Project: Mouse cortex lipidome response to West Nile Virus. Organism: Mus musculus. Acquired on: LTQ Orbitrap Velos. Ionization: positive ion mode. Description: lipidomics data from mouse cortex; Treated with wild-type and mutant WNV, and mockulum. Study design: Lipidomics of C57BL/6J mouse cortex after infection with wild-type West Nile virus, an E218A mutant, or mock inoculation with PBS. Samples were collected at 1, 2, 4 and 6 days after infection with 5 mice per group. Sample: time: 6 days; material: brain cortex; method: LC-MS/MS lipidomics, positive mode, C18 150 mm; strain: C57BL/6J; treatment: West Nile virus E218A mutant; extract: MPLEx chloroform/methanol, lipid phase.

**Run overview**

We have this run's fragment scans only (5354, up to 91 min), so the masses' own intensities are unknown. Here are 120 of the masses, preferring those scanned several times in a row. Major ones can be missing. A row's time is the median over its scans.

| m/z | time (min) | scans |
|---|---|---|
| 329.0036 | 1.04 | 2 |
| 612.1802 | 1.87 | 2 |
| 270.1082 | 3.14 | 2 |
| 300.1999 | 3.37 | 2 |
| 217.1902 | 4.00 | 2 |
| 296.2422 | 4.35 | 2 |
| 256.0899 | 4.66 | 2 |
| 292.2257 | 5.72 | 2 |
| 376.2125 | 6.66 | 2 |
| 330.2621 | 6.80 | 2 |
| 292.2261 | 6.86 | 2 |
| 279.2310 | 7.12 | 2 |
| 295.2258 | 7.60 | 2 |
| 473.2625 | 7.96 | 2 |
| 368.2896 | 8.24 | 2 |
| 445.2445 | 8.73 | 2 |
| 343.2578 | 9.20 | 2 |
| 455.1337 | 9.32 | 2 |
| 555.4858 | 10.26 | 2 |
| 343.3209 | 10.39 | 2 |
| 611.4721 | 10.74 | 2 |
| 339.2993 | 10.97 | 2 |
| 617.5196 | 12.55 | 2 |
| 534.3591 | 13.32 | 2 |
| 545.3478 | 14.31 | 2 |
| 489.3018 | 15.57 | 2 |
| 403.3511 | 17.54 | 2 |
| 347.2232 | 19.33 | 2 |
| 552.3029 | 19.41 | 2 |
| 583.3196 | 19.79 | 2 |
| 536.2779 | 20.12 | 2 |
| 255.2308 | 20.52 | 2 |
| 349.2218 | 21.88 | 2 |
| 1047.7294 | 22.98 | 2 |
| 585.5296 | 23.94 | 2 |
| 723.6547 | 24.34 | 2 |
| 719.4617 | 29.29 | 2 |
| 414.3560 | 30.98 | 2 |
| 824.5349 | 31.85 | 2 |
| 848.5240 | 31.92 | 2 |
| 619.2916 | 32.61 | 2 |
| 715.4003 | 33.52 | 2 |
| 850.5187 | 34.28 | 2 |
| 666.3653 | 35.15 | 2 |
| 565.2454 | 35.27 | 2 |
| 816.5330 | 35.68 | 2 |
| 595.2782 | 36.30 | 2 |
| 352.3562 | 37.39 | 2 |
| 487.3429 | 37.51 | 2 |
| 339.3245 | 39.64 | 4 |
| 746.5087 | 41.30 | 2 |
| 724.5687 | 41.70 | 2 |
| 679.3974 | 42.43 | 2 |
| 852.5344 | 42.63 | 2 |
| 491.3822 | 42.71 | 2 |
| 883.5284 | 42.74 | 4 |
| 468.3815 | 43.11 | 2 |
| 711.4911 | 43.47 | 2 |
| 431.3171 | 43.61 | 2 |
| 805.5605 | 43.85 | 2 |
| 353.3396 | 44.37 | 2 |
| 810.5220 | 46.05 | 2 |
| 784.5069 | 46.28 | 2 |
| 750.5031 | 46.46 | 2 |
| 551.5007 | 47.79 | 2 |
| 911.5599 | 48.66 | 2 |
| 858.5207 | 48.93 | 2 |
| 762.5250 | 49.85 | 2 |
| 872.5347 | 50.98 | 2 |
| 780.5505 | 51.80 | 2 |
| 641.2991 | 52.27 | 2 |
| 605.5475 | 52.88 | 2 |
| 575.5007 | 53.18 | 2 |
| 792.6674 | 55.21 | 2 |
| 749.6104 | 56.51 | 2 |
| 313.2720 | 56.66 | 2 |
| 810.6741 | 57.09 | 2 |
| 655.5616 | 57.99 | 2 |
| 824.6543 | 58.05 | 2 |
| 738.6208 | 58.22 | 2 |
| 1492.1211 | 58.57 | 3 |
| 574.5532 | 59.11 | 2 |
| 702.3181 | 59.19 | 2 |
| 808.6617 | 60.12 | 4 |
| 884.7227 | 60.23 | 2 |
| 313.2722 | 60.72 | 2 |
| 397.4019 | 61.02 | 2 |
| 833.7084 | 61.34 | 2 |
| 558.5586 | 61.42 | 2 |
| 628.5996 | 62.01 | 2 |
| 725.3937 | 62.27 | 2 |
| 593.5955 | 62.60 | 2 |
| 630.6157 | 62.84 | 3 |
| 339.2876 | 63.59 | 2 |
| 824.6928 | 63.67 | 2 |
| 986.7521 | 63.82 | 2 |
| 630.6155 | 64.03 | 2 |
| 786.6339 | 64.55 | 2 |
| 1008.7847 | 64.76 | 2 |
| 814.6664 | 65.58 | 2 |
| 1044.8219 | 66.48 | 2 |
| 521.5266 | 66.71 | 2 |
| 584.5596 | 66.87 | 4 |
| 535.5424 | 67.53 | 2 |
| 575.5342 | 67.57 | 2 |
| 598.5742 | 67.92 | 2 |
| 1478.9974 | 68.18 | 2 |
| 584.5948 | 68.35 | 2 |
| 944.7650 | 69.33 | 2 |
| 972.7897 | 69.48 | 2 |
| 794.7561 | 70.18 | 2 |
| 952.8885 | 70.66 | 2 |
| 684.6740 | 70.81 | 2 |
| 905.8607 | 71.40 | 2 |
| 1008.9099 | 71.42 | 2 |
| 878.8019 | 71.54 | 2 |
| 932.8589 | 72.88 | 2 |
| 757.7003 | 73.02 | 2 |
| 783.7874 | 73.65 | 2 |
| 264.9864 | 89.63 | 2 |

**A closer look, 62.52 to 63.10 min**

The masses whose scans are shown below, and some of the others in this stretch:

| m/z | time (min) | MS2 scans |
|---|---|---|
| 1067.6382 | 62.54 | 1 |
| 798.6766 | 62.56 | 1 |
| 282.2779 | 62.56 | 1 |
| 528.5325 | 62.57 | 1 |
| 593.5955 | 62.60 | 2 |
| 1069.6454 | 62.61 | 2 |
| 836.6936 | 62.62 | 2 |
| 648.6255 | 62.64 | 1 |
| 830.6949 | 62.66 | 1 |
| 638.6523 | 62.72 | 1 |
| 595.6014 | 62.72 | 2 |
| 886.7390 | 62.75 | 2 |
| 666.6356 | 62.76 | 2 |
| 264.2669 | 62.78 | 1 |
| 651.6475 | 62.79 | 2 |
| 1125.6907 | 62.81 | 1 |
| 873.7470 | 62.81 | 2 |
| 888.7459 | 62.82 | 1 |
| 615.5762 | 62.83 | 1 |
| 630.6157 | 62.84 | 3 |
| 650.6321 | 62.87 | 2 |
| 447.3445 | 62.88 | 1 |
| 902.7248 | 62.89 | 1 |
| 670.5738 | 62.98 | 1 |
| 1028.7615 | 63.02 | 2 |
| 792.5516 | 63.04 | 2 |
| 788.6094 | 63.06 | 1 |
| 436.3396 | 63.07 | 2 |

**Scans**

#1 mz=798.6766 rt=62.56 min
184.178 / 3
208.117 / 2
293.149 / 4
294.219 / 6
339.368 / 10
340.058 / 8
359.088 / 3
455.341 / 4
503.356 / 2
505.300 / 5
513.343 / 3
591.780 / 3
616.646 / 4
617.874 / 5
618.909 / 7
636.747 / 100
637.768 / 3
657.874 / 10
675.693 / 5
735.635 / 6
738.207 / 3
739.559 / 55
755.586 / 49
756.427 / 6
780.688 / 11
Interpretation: Ion formula C47H92NO8+; adduct and structure open. A better scan would help confirm this. Much of the strong signal is not assigned to this ion.

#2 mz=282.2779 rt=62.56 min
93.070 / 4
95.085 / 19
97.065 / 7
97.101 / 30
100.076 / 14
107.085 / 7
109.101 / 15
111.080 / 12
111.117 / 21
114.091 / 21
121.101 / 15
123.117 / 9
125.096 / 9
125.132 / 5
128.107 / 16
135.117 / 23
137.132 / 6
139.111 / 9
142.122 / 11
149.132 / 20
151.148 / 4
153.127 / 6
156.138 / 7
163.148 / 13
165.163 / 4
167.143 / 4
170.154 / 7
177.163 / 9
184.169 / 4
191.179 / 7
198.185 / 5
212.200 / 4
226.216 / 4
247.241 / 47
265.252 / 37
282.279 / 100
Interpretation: A weak lead: FA 18:1 amide, C18H35NO, [M+H]+. Confidence 0.53.
Fragment ions:
  282.279 C18H36NO+ precursor
  265.252 C18H33O+ (NH3 lost)
  247.241 C18H31+ (H2O + NH3 lost)
  226.216 C14H28NO+ (C4H8 lost)
  212.200 C13H26NO+ (C5H10 lost)
  198.185 C12H24NO+ (C6H12 lost)
  184.169 C11H22NO+ (C7H14 lost)
  170.154 C10H20NO+
  167.143 C11H19O+
  165.163 C12H21+
  156.138 C9H18NO+
  153.127 C10H17O+
  151.148 C11H19+
  149.132 C11H17+
  142.122 C8H16NO+
  139.111 C9H15O+
  137.132 C10H17+
  135.117 C10H15+
  128.107 C7H14NO+
  125.132 C9H17+
  125.096 C8H13O+
  123.117 C9H15+
  121.101 C9H13+
  114.091 C6H12NO+
  111.117 C8H15+
  111.080 C7H11O+
  109.101 C8H13+
  107.085 C8H11+
  100.076 C5H10NO+
  97.101 C7H13+
  97.065 C6H9O+
  95.085 C7H11+
  93.070 C7H9+

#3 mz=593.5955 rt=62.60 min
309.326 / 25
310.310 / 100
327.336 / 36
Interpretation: [M+H]+ of C38H76N2O2; probably CCCCCCCCCCCCCCCCCC(=O)NCCNC(=O)CCCCCCCCCCCCCCCCC or a near isomer. Confidence 0.75. Class: Fatty Acyls.
Fragment ions:
  327.336 C20H43N2O+
  310.310 C20H40NO+
  309.326 C20H41N2+

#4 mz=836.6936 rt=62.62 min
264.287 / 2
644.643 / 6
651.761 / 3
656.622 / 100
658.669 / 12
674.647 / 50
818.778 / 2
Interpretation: Tentative composition C50H94NO8+. Confidence 0.68.
Fragment ions:
  656.622 C48H80+•

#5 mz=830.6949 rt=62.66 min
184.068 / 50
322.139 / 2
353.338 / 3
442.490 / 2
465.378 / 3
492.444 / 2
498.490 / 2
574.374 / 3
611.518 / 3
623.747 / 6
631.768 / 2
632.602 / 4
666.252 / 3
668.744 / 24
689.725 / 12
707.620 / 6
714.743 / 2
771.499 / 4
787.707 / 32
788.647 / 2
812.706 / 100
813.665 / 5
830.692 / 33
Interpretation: Tentative composition C48H97NO7P+. Much of the strong signal is not assigned to this ion.

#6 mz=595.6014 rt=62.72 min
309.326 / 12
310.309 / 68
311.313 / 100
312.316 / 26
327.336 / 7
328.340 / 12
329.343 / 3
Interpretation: Tentative composition C38H77N2O2+. What was isolated is the M+2 isotope of that ion.

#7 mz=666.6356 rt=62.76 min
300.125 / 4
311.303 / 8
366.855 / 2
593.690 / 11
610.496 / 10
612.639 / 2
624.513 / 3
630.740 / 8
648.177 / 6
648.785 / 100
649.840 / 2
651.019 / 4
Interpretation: Tentative composition C42H84NO4+. A better scan would help confirm this. Much of the strong signal is not assigned to this ion.

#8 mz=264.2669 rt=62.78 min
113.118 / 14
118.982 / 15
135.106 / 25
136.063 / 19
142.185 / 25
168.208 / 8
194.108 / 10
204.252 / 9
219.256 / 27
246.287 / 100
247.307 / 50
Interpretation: Tentative composition C18H34N+. A better scan would help confirm this.

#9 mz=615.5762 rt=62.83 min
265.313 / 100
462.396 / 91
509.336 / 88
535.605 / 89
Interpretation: Tentative composition C38H76N2NaO2+. Another ion of the same compound would help confirm this.

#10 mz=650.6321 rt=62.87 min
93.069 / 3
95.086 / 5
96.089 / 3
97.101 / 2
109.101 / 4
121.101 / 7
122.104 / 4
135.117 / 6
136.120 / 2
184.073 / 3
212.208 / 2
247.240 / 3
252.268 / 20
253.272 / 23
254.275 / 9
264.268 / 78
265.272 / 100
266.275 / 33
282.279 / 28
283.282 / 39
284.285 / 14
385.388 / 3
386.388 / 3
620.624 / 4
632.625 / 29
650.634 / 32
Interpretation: Tentative composition C42H82NO3+. What was isolated is the M+2 isotope of that ion.

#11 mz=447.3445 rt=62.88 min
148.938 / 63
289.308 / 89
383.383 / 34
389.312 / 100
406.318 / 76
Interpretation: Tentative composition C28H47O4+.

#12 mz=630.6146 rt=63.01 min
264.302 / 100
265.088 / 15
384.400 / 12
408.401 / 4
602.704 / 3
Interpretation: Tentative composition C42H80NO2+. A better scan would help confirm this. Much of the strong signal is not assigned to this ion.

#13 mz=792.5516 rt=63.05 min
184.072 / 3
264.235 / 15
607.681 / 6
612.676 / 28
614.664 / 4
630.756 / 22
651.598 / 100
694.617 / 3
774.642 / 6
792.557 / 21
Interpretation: Ion formula C45H79NO8P+; adduct and structure open. A better scan would help confirm this.

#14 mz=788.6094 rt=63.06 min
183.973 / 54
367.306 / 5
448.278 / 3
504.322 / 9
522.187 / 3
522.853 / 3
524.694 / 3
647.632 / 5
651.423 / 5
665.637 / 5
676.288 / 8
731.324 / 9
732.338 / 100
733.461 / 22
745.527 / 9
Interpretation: Tentative composition C44H87NO8P+. A better scan would help confirm this.

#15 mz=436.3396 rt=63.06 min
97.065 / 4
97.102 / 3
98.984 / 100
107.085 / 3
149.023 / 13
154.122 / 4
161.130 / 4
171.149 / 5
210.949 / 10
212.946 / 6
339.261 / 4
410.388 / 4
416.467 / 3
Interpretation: Tentative composition C26H46NO4+. A better scan would help confirm this. Much of the strong signal is not assigned to this ion.

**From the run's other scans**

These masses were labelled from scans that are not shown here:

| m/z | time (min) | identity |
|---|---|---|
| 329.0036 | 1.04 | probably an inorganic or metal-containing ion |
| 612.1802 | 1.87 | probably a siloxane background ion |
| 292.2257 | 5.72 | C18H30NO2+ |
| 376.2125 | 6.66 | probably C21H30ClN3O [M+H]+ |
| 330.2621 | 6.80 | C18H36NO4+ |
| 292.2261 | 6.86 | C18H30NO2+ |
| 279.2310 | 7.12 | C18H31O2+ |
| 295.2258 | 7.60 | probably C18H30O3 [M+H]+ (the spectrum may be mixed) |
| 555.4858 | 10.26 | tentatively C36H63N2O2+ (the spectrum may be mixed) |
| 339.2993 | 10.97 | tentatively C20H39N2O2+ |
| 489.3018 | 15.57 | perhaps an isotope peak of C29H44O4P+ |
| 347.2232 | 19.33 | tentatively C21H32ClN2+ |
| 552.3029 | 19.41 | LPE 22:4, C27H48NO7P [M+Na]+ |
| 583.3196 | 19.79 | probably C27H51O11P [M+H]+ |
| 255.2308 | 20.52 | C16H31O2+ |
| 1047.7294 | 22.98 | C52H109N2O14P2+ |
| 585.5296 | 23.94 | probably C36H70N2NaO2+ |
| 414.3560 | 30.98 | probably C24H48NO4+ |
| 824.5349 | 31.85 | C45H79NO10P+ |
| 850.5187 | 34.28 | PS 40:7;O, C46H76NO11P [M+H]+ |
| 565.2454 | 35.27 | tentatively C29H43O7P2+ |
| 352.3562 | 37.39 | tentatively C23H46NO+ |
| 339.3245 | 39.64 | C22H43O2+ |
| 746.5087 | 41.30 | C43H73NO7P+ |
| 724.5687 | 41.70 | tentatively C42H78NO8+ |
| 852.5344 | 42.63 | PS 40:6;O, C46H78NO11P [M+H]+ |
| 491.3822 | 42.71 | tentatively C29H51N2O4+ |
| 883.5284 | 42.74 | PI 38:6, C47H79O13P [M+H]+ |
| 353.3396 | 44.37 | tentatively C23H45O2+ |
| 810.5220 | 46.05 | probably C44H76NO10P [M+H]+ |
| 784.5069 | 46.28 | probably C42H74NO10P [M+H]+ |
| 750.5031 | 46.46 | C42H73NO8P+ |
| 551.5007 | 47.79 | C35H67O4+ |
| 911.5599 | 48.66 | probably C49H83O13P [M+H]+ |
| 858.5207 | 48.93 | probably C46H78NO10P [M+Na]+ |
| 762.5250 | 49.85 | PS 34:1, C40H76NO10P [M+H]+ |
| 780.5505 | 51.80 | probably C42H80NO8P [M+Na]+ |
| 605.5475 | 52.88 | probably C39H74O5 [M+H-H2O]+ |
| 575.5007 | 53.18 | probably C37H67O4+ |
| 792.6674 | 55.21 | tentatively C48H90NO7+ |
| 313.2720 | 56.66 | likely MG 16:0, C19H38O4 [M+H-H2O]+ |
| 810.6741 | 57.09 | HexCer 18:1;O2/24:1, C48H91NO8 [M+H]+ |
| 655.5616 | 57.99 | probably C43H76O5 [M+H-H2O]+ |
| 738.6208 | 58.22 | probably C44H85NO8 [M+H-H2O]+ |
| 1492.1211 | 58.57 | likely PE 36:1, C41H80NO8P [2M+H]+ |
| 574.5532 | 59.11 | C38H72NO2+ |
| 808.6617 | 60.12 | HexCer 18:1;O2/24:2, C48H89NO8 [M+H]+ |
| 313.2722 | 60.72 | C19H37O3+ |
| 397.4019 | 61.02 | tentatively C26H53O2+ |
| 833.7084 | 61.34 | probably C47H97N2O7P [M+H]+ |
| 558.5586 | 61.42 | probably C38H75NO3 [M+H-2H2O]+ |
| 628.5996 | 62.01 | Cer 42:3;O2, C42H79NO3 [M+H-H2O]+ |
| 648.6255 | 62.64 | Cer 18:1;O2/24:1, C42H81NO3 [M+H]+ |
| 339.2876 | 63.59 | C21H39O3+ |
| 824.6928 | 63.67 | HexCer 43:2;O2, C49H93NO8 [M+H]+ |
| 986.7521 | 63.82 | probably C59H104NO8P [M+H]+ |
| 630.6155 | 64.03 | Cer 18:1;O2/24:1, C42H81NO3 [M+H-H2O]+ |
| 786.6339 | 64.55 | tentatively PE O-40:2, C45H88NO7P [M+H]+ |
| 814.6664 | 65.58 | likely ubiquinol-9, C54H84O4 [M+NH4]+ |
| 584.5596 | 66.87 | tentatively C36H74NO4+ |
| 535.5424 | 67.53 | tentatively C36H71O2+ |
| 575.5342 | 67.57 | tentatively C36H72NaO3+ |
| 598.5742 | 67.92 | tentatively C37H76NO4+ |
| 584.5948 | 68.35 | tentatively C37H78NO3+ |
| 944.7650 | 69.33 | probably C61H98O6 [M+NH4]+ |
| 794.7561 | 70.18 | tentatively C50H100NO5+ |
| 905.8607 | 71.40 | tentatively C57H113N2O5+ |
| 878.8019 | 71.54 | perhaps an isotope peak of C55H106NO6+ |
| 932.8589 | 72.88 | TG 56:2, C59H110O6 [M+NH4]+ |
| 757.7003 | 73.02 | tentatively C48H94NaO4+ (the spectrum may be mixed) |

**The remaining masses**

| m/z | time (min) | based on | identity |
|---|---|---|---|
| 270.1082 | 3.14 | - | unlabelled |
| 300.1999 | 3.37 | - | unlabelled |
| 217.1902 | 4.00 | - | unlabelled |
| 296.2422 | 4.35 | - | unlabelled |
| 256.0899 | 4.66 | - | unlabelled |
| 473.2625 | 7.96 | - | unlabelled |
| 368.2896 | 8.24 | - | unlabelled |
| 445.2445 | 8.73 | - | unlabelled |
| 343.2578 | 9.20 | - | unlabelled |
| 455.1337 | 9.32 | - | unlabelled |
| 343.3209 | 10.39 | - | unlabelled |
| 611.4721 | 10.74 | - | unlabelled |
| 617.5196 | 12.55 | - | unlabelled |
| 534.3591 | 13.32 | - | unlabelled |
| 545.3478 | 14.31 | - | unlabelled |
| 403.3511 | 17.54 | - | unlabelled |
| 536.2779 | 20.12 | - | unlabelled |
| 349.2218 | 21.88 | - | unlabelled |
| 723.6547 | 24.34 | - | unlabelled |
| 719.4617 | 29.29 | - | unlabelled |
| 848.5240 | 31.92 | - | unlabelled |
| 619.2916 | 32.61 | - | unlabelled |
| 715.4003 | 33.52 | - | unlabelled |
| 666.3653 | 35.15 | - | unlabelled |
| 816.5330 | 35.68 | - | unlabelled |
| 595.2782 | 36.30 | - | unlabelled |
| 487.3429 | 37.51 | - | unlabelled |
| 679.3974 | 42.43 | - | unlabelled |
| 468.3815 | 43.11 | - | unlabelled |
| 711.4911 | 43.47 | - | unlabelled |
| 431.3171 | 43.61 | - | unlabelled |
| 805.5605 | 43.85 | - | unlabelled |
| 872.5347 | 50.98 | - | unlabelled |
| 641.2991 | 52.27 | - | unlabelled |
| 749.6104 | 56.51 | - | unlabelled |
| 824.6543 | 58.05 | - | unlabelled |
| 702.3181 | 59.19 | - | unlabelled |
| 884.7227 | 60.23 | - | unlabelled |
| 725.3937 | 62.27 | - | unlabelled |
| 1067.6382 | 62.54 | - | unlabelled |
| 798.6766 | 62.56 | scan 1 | probably C47H92NO8+ (the spectrum may be mixed) |
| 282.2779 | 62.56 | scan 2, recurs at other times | tentatively FA 18:1 amide, C18H35NO [M+H]+, usually a lab contaminant (perhaps background, or a peak's tail) |
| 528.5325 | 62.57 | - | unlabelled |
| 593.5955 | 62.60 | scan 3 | likely CCCCCCCCCCCCCCCCCC(=O)NCCNC(=O)CCCCCCCCCCCCCCCCC or an isomer, C38H76N2O2 [M+H]+, usually a lab contaminant |
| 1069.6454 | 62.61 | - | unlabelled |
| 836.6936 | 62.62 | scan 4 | tentatively C50H94NO8+ |
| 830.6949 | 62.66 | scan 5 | tentatively C48H97NO7P+ (the spectrum may be mixed) |
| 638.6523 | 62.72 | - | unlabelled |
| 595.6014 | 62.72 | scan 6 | perhaps an isotope peak of C38H77N2O2+ |
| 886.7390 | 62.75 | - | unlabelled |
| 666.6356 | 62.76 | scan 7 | tentatively C42H84NO4+ (the spectrum may be mixed) |
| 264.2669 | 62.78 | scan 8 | tentatively C18H34N+ |
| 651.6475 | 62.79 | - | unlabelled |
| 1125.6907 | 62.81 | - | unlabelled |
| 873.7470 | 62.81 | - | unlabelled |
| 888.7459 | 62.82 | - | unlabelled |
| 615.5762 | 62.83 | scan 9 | tentatively C38H76N2NaO2+ |
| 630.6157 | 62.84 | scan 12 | tentatively C42H80NO2+ (the spectrum may be mixed) |
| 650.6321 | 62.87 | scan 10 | perhaps an isotope peak of C42H82NO3+ |
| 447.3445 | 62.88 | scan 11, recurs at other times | tentatively C28H47O4+ (perhaps background, or a peak's tail) |
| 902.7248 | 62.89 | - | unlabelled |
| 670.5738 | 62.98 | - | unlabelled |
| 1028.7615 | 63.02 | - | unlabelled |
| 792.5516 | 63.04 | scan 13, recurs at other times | probably C45H79NO8P+ (perhaps background, or a peak's tail) |
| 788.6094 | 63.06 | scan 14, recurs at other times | tentatively C44H87NO8P+ (perhaps background, or a peak's tail) |
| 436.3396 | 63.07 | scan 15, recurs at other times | tentatively C26H46NO4+ (the spectrum may be mixed) (perhaps background, or a peak's tail) |
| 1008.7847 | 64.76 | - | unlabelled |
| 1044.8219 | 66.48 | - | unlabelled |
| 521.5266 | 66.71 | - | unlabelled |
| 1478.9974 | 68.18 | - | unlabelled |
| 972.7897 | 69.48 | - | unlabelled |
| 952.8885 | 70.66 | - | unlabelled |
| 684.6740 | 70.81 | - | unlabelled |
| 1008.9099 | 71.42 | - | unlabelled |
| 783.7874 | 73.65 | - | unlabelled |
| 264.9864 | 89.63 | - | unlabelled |